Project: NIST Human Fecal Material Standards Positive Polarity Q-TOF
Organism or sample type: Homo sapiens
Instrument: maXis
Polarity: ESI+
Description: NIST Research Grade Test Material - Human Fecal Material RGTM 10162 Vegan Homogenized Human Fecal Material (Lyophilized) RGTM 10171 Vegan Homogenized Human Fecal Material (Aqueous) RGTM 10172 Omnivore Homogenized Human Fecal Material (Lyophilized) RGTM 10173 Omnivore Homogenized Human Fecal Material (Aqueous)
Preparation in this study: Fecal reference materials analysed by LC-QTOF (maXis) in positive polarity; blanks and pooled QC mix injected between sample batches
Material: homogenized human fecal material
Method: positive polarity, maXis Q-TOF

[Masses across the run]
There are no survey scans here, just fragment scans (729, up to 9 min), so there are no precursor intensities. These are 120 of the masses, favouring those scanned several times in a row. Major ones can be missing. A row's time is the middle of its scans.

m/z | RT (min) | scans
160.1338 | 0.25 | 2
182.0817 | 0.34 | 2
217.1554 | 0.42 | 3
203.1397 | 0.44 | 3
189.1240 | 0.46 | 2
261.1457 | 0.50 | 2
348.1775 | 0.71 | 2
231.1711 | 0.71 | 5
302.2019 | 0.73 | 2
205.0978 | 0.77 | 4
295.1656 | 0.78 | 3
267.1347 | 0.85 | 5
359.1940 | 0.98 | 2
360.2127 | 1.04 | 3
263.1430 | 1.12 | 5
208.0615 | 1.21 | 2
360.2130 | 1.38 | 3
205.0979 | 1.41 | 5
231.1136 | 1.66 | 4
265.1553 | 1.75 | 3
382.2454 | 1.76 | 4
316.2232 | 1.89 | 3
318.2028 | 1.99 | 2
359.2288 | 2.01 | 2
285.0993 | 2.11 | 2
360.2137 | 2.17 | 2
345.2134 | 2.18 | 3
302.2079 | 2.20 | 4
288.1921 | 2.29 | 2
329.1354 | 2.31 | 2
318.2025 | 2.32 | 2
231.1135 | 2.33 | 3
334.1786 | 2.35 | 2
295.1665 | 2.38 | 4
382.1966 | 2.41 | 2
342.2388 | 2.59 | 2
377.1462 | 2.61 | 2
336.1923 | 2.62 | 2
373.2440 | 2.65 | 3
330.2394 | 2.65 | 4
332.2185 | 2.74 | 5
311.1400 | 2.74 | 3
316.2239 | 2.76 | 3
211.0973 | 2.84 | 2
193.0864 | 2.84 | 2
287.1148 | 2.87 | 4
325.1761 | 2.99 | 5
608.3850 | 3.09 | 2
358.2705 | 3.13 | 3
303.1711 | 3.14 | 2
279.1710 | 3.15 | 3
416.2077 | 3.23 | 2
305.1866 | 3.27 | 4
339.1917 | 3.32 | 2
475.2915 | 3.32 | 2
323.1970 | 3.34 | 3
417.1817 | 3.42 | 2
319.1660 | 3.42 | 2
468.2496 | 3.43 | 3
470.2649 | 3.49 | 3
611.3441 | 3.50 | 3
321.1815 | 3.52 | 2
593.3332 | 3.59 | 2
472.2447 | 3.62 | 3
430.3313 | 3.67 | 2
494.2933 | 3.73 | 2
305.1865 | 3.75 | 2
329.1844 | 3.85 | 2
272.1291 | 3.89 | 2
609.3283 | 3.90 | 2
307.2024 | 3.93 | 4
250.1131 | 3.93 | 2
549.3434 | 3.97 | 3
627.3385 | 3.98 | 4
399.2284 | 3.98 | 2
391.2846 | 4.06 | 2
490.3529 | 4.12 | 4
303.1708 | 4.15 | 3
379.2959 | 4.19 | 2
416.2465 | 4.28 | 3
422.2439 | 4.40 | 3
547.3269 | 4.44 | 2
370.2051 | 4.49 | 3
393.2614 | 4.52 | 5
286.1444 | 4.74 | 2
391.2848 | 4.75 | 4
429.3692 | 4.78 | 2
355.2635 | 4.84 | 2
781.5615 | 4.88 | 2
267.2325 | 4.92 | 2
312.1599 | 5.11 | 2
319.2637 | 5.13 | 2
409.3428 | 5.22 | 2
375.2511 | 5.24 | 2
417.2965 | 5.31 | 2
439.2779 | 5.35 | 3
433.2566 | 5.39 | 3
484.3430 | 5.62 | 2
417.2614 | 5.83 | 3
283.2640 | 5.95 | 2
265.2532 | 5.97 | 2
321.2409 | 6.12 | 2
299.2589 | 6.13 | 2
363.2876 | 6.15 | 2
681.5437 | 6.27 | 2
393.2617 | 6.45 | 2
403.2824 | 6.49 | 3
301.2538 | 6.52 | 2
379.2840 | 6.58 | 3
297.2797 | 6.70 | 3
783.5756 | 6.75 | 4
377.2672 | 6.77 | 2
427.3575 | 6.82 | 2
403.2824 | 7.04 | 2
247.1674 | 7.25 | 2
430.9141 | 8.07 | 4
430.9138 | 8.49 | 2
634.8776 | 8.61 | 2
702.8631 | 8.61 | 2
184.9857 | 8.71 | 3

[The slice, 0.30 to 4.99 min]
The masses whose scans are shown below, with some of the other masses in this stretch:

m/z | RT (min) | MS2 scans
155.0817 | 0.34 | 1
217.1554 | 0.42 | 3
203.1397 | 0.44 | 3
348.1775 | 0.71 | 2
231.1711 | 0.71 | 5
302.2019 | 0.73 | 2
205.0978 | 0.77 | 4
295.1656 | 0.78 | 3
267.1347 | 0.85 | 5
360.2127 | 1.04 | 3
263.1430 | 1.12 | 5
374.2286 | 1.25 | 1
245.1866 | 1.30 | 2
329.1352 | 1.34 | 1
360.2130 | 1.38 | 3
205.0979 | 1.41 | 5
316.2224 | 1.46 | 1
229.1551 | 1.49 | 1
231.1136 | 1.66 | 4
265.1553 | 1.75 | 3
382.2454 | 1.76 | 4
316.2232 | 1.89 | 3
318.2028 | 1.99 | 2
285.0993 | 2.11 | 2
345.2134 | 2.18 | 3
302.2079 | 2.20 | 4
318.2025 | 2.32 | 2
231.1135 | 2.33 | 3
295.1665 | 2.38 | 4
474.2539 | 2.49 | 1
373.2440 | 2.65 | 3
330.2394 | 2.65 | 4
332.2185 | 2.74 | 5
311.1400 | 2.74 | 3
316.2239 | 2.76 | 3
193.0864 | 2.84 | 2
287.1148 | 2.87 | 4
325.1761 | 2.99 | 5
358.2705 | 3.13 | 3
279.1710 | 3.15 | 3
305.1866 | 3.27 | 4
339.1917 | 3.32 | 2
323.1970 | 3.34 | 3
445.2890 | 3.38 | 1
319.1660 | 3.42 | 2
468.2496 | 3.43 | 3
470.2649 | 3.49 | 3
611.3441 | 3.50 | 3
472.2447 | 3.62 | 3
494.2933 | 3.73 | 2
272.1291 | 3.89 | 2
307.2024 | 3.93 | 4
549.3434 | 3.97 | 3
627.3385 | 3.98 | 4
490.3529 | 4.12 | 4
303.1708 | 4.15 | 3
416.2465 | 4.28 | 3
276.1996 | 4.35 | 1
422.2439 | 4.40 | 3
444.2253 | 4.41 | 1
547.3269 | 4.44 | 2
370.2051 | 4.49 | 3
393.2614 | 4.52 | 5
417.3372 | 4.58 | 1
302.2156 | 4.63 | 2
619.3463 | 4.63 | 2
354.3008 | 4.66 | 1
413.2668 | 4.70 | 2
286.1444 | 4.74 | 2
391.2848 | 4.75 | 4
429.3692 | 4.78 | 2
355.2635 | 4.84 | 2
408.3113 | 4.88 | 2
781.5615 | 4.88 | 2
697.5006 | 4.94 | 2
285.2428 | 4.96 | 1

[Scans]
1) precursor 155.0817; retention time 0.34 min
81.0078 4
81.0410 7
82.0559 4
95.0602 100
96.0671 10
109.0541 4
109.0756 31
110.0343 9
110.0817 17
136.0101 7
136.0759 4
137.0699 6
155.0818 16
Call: C7H11N2O2+; most likely C7H10N2O2 as [M+H]+. No structure assigned. Confidence 0.84.
Candidates for C7H10N2O2 [M+H]+, with the chance of each: 0.15 3-(3-methylimidazol-4-yl)propanoic acid, Cn1cncc1CCC(=O)O | 0.85 other
Peak formulas, by exact mass: 95.0602 = C5H7N2+ | 109.0756 = C6H9N2+ | 137.0699 = C7H9N2O+ | 155.0818 = C7H11N2O2+ (precursor)

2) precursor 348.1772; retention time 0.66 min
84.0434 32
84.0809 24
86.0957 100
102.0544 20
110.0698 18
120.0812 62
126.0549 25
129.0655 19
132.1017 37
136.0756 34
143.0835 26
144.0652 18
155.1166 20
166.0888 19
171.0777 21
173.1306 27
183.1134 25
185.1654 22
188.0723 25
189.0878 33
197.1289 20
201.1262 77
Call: Tentatively Ser-Glu-Ile, CCC(C)C(NC(=O)C(CCC(=O)O)NC(=O)C(N)CO)C(=O)O or a related isomer (C14H25N3O7, [M+H]+). Confidence 0.51.
Candidates for C14H25N3O7 [M+H]+, with the chance of each: 0.10 Ser-Glu-Ile, CCC(C)C(NC(=O)C(CCC(=O)O)NC(=O)C(N)CO)C(=O)O | 0.90 other
Peak formulas, by exact mass: 84.0434 = C4H6NO+ | 84.0809 = C5H10N+ | 86.0957 = C5H12N+ | 102.0544 = C4H8NO2+ | 126.0549 = C6H8NO2+ | 129.0655 = C5H9N2O2+ | 132.1017 = C6H14NO2+ | 136.0756 = C8H10NO+ | 144.0652 = C6H10NO3+ | 183.1134 = C9H15N2O2+ | 185.1654 = C10H21N2O+ | 189.0878 = C7H13N2O4+ | 197.1289 = C10H17N2O2+ | 201.1262 = C12H15N3+•

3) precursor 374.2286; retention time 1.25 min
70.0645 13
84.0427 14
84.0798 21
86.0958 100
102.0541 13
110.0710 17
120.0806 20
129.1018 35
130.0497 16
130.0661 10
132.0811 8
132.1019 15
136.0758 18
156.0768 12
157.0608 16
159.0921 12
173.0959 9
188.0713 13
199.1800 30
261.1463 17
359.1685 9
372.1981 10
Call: Best ion formula, uncertain: C17H32N3O6+. Confidence 0.56.
Candidates for C17H31N3O6 [M+H]+, with the chance of each: 0.21 Leu-Leu-Glu, CC(C)CC(N)C(=O)NC(CC(C)C)C(=O)NC(CCC(=O)O)C(=O)O | 0.06 Ile-Ile-Glu, CCC(C)C(N)C(=O)NC(C(=O)NC(CCC(=O)O)C(=O)O)C(C)CC | 0.05 Ile-Leu-Glu, CCC(C)C(N)C(=O)NC(CC(C)C)C(=O)NC(CCC(=O)O)C(=O)O | 0.05 Ile-Glu-Leu, CCC(C)C(N)C(=O)NC(CCC(=O)O)C(=O)NC(CC(C)C)C(=O)O | 0.04 Leu-Ile-Glu, CCC(C)C(NC(=O)C(N)CC(C)C)C(=O)NC(CCC(=O)O)C(=O)O | 0.59 other
Peak formulas, by exact mass: 70.0645 = C4H8N+ | 84.0798 = C5H10N+ | 86.0958 = C5H12N+ | 102.0541 = C4H8NO2+ | 110.0710 = C5H8N3+ | 129.1018 = C6H13N2O+ | 130.0497 = C5H8NO3+ | 132.0811 = C9H10N+ | 132.1019 = C6H14NO2+ | 136.0758 = C8H10NO+ | 156.0768 = C6H10N3O2+ | 157.0608 = C6H9N2O3+ | 159.0921 = C10H11N2+ | 173.0959 = C12H13O+ | 188.0713 = C11H10NO2+ | 199.1800 = C11H23N2O+ | 261.1463 = C14H19N3O2+•

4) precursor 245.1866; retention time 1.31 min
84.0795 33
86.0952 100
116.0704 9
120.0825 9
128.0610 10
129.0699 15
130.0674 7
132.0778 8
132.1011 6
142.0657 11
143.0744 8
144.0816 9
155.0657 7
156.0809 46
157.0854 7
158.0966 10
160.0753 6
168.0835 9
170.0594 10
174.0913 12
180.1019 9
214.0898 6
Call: Best ion formula, uncertain: C12H25N2O3+. A better scan would help confirm this.

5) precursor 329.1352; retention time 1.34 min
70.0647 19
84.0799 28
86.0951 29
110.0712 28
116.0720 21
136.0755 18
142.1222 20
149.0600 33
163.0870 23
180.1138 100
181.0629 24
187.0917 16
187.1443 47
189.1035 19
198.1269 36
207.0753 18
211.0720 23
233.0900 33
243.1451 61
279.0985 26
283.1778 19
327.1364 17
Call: Small ions: 84.0799 C5H10N+, 70.0647 C4H8N+. Commonly read as 84.0799 (lysine or pipecolate immonium), 70.0647 (proline immonium), though other structures fit. Ranked ion formulas (unconfirmed): C14H21N2O7+ 0.20. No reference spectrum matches.

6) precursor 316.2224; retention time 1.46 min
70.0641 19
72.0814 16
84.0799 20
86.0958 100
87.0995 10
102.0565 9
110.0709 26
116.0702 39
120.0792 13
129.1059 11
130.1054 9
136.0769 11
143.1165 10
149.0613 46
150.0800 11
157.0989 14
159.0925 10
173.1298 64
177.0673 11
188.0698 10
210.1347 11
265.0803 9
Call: Small ions: 116.0702 C5H10NO2+, 110.0709 C5H8N3+, 86.0958 C5H12N+, 84.0799 C5H10N+, 72.0814 C4H10N+, 70.0641 C4H8N+. Commonly read as 110.0709 (histidine immonium), 86.0958 (leucine or isoleucine immonium), 84.0799 (lysine or pipecolate immonium), though other structures fit. No formula scored well. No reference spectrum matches.

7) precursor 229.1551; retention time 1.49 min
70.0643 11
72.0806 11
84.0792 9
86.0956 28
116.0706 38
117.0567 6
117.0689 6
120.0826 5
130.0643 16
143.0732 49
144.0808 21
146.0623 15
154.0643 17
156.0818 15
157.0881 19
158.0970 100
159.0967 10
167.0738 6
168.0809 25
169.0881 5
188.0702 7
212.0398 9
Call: C11H21N2O3+; most likely C11H20N2O3 as [M+H]+. No structure assigned. A better scan would help confirm this. Confidence 0.80.
Candidates for C11H20N2O3 [M+H]+, with the chance of each: 0.12 Leucylproline, CC(C)CC(N)C(=O)N1CCCC1C(=O)O | 0.88 other
Peak formulas, by exact mass: 70.0643 = C4H8N+ | 72.0806 = C4H10N+ | 86.0956 = C5H12N+ | 116.0706 = C5H10NO2+ | 117.0689 = C9H9+ | 130.0643 = C9H8N+ | 143.0732 = C10H9N+• | 144.0808 = C10H10N+ | 157.0881 = C11H11N+• | 158.0970 = C11H12N+

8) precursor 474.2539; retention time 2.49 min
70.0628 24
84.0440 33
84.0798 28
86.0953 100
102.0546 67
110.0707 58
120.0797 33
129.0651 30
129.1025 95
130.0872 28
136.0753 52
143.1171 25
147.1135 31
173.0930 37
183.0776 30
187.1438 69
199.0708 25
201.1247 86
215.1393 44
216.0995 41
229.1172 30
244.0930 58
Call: Small ions: 130.0872 C6H12NO2+, 129.1025 C6H13N2O+, 129.0651 C5H9N2O2+, 110.0707 C5H8N3+, 102.0546 C4H8NO2+, 84.0798 C5H10N+, 84.0440 C4H6NO+. Commonly read as 110.0707 (histidine immonium), 84.0798 (lysine or pipecolate immonium), 84.0440 (glutamate or glutamine fragment), though other structures fit. No formula scored well. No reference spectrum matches.

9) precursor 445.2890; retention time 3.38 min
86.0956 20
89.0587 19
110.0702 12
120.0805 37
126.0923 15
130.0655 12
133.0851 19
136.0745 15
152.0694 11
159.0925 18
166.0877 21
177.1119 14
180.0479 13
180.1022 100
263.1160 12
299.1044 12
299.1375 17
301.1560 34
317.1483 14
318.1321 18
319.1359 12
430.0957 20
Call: Small ions: 130.0655 C9H8N+, 126.0923 C7H12NO+, 89.0587 C4H9O2+, 86.0956 C5H12N+. Commonly read as 89.0587 (polyethylene glycol unit), 86.0956 (leucine or isoleucine immonium), though other structures fit. No formula scored well. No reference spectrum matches.

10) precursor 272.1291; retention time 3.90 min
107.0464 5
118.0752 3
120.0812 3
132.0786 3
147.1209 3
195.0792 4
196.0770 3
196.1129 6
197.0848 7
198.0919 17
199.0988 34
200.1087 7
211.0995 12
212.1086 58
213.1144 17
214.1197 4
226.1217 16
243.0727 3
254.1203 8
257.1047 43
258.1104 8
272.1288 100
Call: C16H18NO3+; most likely C16H17NO3 as [M+H]+. No structure assigned. Confidence 0.96.
Peak formulas, by exact mass: 195.0792 = C14H11O+ | 196.1129 = C14H14N+ | 198.0919 = C13H12NO+ | 199.0988 = C13H13NO+• | 211.0995 = C14H13NO+• | 226.1217 = C15H16NO+ | 257.1047 = C15H15NO3+• | 272.1288 = C16H18NO3+ (precursor)

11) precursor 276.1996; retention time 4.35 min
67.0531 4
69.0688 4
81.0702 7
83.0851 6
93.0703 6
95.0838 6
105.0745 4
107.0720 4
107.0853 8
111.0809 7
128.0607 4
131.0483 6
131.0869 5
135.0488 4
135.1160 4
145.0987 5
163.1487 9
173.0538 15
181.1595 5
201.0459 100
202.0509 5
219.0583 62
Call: Small ions: 83.0851 C6H11+. No formula scored well. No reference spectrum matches.

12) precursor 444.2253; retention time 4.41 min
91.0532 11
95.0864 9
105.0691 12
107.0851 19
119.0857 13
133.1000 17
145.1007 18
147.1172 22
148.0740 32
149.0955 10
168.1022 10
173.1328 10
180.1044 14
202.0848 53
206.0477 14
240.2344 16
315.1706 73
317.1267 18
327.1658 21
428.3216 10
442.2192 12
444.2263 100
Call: C25H31N3NaO3+; most likely C25H31N3O3 as [M+Na]+. No structure assigned. This ion alone may not settle the call. Confidence 0.81.
Peak formulas, by exact mass: 91.0532 = C7H7+ | 95.0864 = C7H11+ | 105.0691 = C8H9+ | 107.0851 = C8H11+ | 119.0857 = C9H11+ | 133.1000 = C10H13+ | 145.1007 = C11H13+ | 147.1172 = C11H15+ | 148.0740 = C7H11NNaO+ | 149.0955 = C10H13O+ | 168.1022 = C9H14NO2+ | 173.1328 = C13H17+ | 327.1658 = C17H24N2NaO3+ | 444.2263 = C25H31N3NaO3+ (precursor)

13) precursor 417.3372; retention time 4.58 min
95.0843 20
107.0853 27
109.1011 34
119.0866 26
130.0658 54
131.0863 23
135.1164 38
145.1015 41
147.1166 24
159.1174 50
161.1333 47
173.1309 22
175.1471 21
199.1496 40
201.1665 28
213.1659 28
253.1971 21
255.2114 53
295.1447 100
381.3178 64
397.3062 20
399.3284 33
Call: Small ions: 161.1333 C12H17+, 159.1174 C12H15+, 147.1166 C11H15+, 145.1015 C11H13+, 135.1164 C10H15+, 131.0863 C10H11+, 130.0658 C9H8N+, 109.1011 C8H13+, 107.0853 C8H11+. Commonly read as 130.0658 (indole methylene), though other structures fit. No formula scored well. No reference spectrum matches.

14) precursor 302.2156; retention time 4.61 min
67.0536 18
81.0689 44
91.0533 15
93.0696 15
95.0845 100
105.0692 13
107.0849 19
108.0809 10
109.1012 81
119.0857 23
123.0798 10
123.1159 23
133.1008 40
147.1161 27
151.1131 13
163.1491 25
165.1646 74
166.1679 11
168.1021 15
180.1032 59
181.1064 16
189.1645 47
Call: Best ion formula, uncertain: C16H32NO2S+. A better scan would help confirm this. Confidence 0.79.
Peak formulas, by exact mass: 67.0536 = C5H7+ | 81.0689 = C6H9+ | 91.0533 = C7H7+ | 93.0696 = C7H9+ | 95.0845 = C7H11+ | 105.0692 = C8H9+ | 107.0849 = C8H11+ | 108.0809 = C7H10N+ | 109.1012 = C8H13+ | 119.0857 = C9H11+ | 123.0798 = C8H11O+ | 123.1159 = C9H15+ | 133.1008 = C10H13+ | 147.1161 = C11H15+ | 165.1646 = C12H21+ | 168.1021 = C9H14NO2+ | 189.1645 = C14H21+

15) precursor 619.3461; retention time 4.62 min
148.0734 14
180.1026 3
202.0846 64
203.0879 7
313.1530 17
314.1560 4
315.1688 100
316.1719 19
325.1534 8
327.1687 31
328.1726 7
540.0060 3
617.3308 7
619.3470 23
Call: Likely Stercobilinogen, CCC1C(=O)NC(Cc2[nH]c(Cc3[nH]c(CC4NC(=O)C(C)C4CC)c(C)c3CCC(=O)O)c(CCC(=O)O)c2C)C1C (C33H48N4O6, [M+Na]+). Confidence 0.75.
Candidates for C33H48N4O6 [M+Na]+, with the chance of each: 0.75 Stercobilinogen, CCC1C(=O)NC(Cc2[nH]c(Cc3[nH]c(CC4NC(=O)C(C)C4CC)c(C)c3CCC(=O)O)c(CCC(=O)O)c2C)C1C | 0.25 other
Peak formulas, by exact mass: 148.0734 = C7H11NNaO+ | 619.3470 = C33H48N4NaO6+ (precursor)

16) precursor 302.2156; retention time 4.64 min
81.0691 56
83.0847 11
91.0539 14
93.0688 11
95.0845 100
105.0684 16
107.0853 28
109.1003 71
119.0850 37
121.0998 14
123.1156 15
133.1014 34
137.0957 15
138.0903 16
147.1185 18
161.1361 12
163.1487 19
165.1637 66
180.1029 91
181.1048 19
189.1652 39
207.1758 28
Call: Best ion formula, uncertain: C16H32NO2S+. A better scan would help confirm this. Confidence 0.78.
Peak formulas, by exact mass: 81.0691 = C6H9+ | 83.0847 = C6H11+ | 91.0539 = C7H7+ | 93.0688 = C7H9+ | 95.0845 = C7H11+ | 107.0853 = C8H11+ | 109.1003 = C8H13+ | 119.0850 = C9H11+ | 133.1014 = C10H13+ | 137.0957 = C9H13O+ | 138.0903 = C8H12NO+ | 161.1361 = C9H21S+ | 163.1487 = C12H19+ | 165.1637 = C12H21+

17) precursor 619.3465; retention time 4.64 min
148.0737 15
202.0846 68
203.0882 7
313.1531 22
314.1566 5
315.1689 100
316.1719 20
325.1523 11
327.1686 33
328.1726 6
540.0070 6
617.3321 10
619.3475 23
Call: Likely Stercobilinogen, CCC1C(=O)NC(Cc2[nH]c(Cc3[nH]c(CC4NC(=O)C(C)C4CC)c(C)c3CCC(=O)O)c(CCC(=O)O)c2C)C1C (C33H48N4O6, [M+Na]+). Confidence 0.70.
Candidates for C33H48N4O6 [M+Na]+, with the chance of each: 0.70 Stercobilinogen, CCC1C(=O)NC(Cc2[nH]c(Cc3[nH]c(CC4NC(=O)C(C)C4CC)c(C)c3CCC(=O)O)c(CCC(=O)O)c2C)C1C | 0.30 other
Peak formulas, by exact mass: 148.0737 = C7H11NNaO+ | 619.3475 = C33H48N4NaO6+ (precursor)

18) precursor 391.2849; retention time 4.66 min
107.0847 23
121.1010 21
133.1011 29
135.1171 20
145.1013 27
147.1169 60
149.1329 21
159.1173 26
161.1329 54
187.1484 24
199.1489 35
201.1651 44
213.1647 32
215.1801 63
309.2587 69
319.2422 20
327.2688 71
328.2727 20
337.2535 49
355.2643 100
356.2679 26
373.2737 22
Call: [M+H]+, C24H38O4, C1CC2(C)C(CCC3C2CC(=O)C2(C)C(C(C)CCC(=O)O)CCC32)CC1O, 12-Ketolithocholic acid [level 2].
Peak formulas, by exact mass: 107.0847 = C8H11+ | 121.1010 = C9H13+ | 133.1011 = C10H13+ | 135.1171 = C10H15+ | 145.1013 = C11H13+ | 147.1169 = C11H15+ | 149.1329 = C11H17+ | 159.1173 = C12H15+ | 161.1329 = C12H17+ | 187.1484 = C14H19+ | 199.1489 = C15H19+ | 213.1647 = C16H21+ | 215.1801 = C16H23+ | 309.2587 = C23H33+ | 319.2422 = C24H31+ | 327.2688 = C23H35O+ | 337.2535 = C24H33O+ | 355.2643 = C24H35O2+ | 373.2737 = C24H37O3+

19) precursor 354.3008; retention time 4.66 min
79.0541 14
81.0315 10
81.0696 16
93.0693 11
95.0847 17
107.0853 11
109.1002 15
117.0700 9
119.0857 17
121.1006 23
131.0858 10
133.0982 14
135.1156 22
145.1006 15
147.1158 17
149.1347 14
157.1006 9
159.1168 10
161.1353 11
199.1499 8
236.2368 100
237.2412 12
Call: C21H40NO3+; most likely C21H39NO3 as [M+H]+. No structure assigned. Confidence 0.78.
Peak formulas, by exact mass: 79.0541 = C6H7+ | 81.0696 = C6H9+ | 93.0693 = C7H9+ | 95.0847 = C7H11+ | 107.0853 = C8H11+ | 109.1002 = C8H13+ | 117.0700 = C9H9+ | 119.0857 = C9H11+ | 121.1006 = C9H13+ | 131.0858 = C10H11+ | 145.1006 = C11H13+ | 147.1158 = C11H15+ | 157.1006 = C12H13+ | 159.1168 = C12H15+ | 236.2368 = C16H30N+

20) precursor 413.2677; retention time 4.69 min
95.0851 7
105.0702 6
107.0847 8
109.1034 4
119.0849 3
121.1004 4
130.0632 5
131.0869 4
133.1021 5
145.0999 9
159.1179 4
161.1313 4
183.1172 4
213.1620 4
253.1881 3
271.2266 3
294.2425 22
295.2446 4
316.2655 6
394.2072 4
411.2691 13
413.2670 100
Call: Appears at about the same time as scan 18, and together they fit one molecule, C24H38O4, as [M+H]+ there and [M+Na]+ here. So this ion is probably C24H38NaO4+.

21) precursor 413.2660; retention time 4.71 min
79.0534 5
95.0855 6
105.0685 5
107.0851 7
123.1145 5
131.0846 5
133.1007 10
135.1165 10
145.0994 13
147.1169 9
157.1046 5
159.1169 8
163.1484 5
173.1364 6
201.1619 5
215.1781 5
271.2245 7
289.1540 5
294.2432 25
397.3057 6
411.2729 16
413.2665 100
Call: Comes out with scan 18, and the two masses fit one molecule, C24H38O4, as [M+H]+ there and [M+Na]+ here. Going by this scan only: Small ions: 163.1484 C12H19+, 159.1169 C12H15+, 147.1169 C11H15+, 135.1165 C10H15+, 133.1007 C10H13+, 107.0851 C8H11+, 95.0855 C7H11+, 79.0534 C6H7+. No formula scored well. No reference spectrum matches.

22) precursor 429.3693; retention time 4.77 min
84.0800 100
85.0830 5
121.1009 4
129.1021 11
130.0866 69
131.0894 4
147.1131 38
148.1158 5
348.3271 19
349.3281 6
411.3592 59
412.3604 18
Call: Tentatively 6-amino-2-(12-hydroxyoctadecanoylamino)hexanoic acid, CCCCCCC(O)CCCCCCCCCCC(=O)NC(CCCCN)C(=O)O or a related isomer (C24H48N2O4, [M+H]+). Confidence 0.52.
Candidates for C24H48N2O4 [M+H]+, with the chance of each: 0.26 6-amino-2-(12-hydroxyoctadecanoylamino)hexanoic acid, CCCCCCC(O)CCCCCCCCCCC(=O)NC(CCCCN)C(=O)O | 0.03 CCCCCCC(O)CCCCCCCCCCC(=O)NCCCCC(N)C(=O)O (in silico) | 0.71 other
Peak formulas, by exact mass: 84.0800 = C5H10N+ | 129.1021 = C6H13N2O+ | 130.0866 = C6H12NO2+ | 147.1131 = C6H15N2O2+ | 348.3271 = C23H42NO+ | 411.3592 = C24H47N2O3+

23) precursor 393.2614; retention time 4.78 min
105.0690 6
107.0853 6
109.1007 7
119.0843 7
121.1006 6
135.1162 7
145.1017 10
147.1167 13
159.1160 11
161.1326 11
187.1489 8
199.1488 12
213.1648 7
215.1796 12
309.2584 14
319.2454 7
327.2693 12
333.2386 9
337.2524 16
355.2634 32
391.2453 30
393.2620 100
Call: Best ion formula, uncertain: C21H38NaO5+. Confidence 0.50.
Peak formulas, by exact mass: 105.0690 = C8H9+ | 107.0853 = C8H11+ | 109.1007 = C8H13+ | 121.1006 = C9H13+ | 135.1162 = C10H15+ | 145.1017 = C11H13+ | 147.1167 = C11H15+ | 159.1160 = C12H15+ | 161.1326 = C12H17+ | 187.1489 = C14H19+ | 199.1488 = C15H19+ | 213.1648 = C16H21+ | 215.1796 = C16H23+ | 333.2386 = C19H34NaO3+ | 393.2620 = C21H38NaO5+ (precursor)

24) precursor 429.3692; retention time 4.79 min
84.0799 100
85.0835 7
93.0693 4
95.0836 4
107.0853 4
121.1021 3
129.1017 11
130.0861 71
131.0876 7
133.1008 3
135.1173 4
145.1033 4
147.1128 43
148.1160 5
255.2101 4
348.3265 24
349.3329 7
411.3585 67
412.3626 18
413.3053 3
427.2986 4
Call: Tentatively 6-amino-2-(12-hydroxyoctadecanoylamino)hexanoic acid, CCCCCCC(O)CCCCCCCCCCC(=O)NC(CCCCN)C(=O)O or a related isomer (C24H48N2O4, [M+H]+). Confidence 0.52.
Candidates for C24H48N2O4 [M+H]+, with the chance of each: 0.26 6-amino-2-(12-hydroxyoctadecanoylamino)hexanoic acid, CCCCCCC(O)CCCCCCCCCCC(=O)NC(CCCCN)C(=O)O | 0.03 CCCCCCC(O)CCCCCCCCCCC(=O)NCCCCC(N)C(=O)O (in silico) | 0.71 other
Peak formulas, by exact mass: 84.0799 = C5H10N+ | 129.1017 = C6H13N2O+ | 130.0861 = C6H12NO2+ | 147.1128 = C6H15N2O2+ | 348.3265 = C23H42NO+ | 411.3585 = C24H47N2O3+

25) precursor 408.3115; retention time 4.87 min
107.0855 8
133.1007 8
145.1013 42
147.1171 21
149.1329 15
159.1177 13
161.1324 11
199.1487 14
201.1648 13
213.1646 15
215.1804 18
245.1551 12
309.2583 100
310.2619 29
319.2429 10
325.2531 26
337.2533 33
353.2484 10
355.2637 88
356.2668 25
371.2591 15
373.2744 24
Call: [M+NH4]+ of C24H38O4; best candidate, uncertain: 12-Ketolithocholic acid, CC(CCC(=O)O)C1CCC2C3CCC4CC(O)CCC4(C)C3CC(=O)C12C. Confidence 0.56. Class: Steroids and steroid derivatives.
Candidates for C24H38O4 [M+NH4]+, with the chance of each: 0.56 12-Ketolithocholic acid, CC(CCC(=O)O)C1CCC2C3CCC4CC(O)CCC4(C)C3CC(=O)C12C | 0.07 7beta-Hydroxy-12-oxo-5beta-cholan-24-oic Acid, CC(CCC(=O)O)C1CCC2C3C(O)CC4CCCCC4(C)C3CC(=O)C12C | 0.06 3a,7k-chenodeoxy-cholic-acid, CC(CCC(=O)O)C1CCC2C3C(=O)CC4CC(O)CCC4(C)C3CCC12C | 0.31 other
Peak formulas, by exact mass: 107.0855 = C8H11+ | 133.1007 = C10H13+ | 145.1013 = C11H13+ | 147.1171 = C11H15+ | 149.1329 = C11H17+ | 159.1177 = C12H15+ | 161.1324 = C12H17+ | 199.1487 = C15H19+ | 201.1648 = C15H21+ | 213.1646 = C16H21+ | 215.1804 = C16H23+ | 309.2583 = C23H33+ | 319.2429 = C24H31+ | 325.2531 = C23H33O+ | 337.2533 = C24H33O+ | 355.2637 = C24H35O2+ | 373.2744 = C24H37O3+

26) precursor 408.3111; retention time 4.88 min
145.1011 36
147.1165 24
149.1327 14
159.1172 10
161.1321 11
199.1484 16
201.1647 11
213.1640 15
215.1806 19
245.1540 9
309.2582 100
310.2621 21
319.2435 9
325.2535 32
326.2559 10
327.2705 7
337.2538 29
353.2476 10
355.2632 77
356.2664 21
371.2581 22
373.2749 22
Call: [M+NH4]+ of C24H38O4; best candidate, uncertain: 12-Ketolithocholic acid, CC(CCC(=O)O)C1CCC2C3CCC4CC(O)CCC4(C)C3CC(=O)C12C. Confidence 0.56. Class: Steroids and steroid derivatives.
Candidates for C24H38O4 [M+NH4]+, with the chance of each: 0.56 12-Ketolithocholic acid, CC(CCC(=O)O)C1CCC2C3CCC4CC(O)CCC4(C)C3CC(=O)C12C | 0.07 7beta-Hydroxy-12-oxo-5beta-cholan-24-oic Acid, CC(CCC(=O)O)C1CCC2C3C(O)CC4CCCCC4(C)C3CC(=O)C12C | 0.06 3a,7k-chenodeoxy-cholic-acid, CC(CCC(=O)O)C1CCC2C3C(=O)CC4CC(O)CCC4(C)C3CCC12C | 0.31 other
Peak formulas, by exact mass: 145.1011 = C11H13+ | 147.1165 = C11H15+ | 149.1327 = C11H17+ | 159.1172 = C12H15+ | 161.1321 = C12H17+ | 199.1484 = C15H19+ | 201.1647 = C15H21+ | 213.1640 = C16H21+ | 215.1806 = C16H23+ | 309.2582 = C23H33+ | 319.2435 = C24H31+ | 325.2535 = C23H33O+ | 337.2538 = C24H33O+ | 355.2632 = C24H35O2+ | 373.2749 = C24H37O3+

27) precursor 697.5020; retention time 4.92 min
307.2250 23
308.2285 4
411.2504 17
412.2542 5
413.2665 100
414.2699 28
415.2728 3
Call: Ranked ion formulas (unconfirmed): C38H69N2O9+ 0.14. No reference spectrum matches.

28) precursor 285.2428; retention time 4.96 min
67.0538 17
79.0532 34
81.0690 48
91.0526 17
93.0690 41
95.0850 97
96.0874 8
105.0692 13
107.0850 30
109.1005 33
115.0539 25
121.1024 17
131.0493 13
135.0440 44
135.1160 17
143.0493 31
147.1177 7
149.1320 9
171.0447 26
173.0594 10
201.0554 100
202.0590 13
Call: Ion formula C17H33O3+; adduct and structure open. Confidence 0.92.
Peak formulas, by exact mass: 67.0538 = C5H7+ | 79.0532 = C6H7+ | 81.0690 = C6H9+ | 93.0690 = C7H9+ | 95.0850 = C7H11+ | 105.0692 = C8H9+ | 107.0850 = C8H11+ | 109.1005 = C8H13+ | 135.1160 = C10H15+ | 147.1177 = C11H15+ | 149.1320 = C11H17+

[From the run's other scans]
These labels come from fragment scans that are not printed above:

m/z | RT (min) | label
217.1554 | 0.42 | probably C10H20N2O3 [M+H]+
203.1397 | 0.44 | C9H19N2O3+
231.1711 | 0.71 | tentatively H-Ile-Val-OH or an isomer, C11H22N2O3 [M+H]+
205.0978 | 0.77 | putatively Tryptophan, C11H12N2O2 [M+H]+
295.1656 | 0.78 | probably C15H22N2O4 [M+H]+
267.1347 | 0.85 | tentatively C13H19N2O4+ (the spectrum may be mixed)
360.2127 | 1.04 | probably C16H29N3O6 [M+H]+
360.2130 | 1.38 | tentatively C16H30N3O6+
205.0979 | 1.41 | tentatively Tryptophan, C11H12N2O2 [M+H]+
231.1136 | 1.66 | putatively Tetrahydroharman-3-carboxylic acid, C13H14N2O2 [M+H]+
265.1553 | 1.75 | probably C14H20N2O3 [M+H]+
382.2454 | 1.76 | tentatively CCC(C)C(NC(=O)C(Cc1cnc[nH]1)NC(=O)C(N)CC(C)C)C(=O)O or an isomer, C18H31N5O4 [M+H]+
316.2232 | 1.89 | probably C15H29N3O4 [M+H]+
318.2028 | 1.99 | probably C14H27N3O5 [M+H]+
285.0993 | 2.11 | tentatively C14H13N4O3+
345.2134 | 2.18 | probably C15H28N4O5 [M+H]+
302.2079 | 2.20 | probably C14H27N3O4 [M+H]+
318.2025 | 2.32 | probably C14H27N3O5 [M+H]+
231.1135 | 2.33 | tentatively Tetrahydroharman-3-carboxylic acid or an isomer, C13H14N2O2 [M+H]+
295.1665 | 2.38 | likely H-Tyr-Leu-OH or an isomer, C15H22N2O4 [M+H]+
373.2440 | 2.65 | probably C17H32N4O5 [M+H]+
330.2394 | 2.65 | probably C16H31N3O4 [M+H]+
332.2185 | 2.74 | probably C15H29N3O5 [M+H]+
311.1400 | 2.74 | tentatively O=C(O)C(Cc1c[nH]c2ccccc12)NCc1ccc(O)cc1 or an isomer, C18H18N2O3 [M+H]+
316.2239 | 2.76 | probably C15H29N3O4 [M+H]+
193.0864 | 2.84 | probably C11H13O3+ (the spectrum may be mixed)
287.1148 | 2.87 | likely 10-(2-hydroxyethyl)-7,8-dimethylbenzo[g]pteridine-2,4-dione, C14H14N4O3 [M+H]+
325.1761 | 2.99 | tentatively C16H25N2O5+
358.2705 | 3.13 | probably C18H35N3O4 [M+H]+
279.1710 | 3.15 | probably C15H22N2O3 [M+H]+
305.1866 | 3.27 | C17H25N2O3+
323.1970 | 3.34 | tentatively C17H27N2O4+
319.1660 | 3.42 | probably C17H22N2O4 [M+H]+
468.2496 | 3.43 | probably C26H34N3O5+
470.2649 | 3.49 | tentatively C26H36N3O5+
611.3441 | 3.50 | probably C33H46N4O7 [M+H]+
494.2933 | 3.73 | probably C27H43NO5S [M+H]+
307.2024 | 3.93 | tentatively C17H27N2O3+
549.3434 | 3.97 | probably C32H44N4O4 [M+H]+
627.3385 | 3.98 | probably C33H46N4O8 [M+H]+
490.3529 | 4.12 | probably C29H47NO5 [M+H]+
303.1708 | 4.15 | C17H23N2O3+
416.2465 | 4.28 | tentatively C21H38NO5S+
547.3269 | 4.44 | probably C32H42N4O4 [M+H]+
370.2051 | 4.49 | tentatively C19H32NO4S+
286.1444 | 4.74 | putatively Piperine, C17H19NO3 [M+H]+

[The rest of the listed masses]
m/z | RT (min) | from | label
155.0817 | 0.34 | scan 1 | probably C7H10N2O2 [M+H]+
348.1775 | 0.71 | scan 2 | tentatively Ser-Glu-Ile or an isomer, C14H25N3O7 [M+H]+
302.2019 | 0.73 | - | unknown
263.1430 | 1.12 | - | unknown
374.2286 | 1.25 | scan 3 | tentatively C17H32N3O6+
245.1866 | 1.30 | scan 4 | tentatively C12H25N2O3+
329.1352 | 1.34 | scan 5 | unknown
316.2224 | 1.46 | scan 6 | unknown
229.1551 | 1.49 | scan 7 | probably C11H20N2O3 [M+H]+
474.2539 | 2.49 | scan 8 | unknown
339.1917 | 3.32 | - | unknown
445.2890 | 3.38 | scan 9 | unknown
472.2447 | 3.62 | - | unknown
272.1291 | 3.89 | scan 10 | probably C16H17NO3 [M+H]+
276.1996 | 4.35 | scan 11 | unknown
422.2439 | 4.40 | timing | probably [M+H]+ of the molecule that gives 444.2253 (C25H31N3O3)
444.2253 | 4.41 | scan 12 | probably C25H31N3O3 [M+Na]+
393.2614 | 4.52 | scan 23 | tentatively C21H38NaO5+
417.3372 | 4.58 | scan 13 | unknown
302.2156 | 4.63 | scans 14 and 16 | tentatively C16H32NO2S+
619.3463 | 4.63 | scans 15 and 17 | likely Stercobilinogen, C33H48N4O6 [M+Na]+
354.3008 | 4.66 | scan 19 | probably C21H39NO3 [M+H]+
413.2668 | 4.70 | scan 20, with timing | probably [M+Na]+ of the molecule that gives 391.2848 (putatively 12-Ketolithocholic acid)
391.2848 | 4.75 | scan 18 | putatively 12-Ketolithocholic acid, C24H38O4 [M+H]+
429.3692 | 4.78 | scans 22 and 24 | tentatively 6-amino-2-(12-hydroxyoctadecanoylamino)hexanoic acid or an isomer, C24H48N2O4 [M+H]+
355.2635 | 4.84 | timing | probably [M+H-2H2O]+ of the molecule that gives 408.3113 (tentatively 12-Ketolithocholic acid)
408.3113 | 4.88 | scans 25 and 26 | tentatively 12-Ketolithocholic acid, C24H38O4 [M+NH4]+
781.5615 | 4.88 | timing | probably [2M+H]+ of the molecule that gives 408.3113 (tentatively 12-Ketolithocholic acid)
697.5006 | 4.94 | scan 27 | unknown
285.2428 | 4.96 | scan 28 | C17H33O3+

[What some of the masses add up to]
- At 4.41 min, 2 masses probably come from one molecule, C25H31N3O3: 444.2253 [M+Na]+ and 422.2439 [M+H]+.
- At 4.75 min, 2 masses probably come from one molecule, putatively 12-Ketolithocholic acid (C24H38O4): 391.2848 [M+H]+ and 413.2668 [M+Na]+.
- At 4.88 min, 3 masses probably come from one molecule, tentatively 12-Ketolithocholic acid (C24H38O4): 408.3113 [M+NH4]+, 355.2635 [M+H-2H2O]+ and 781.5615 [2M+H]+.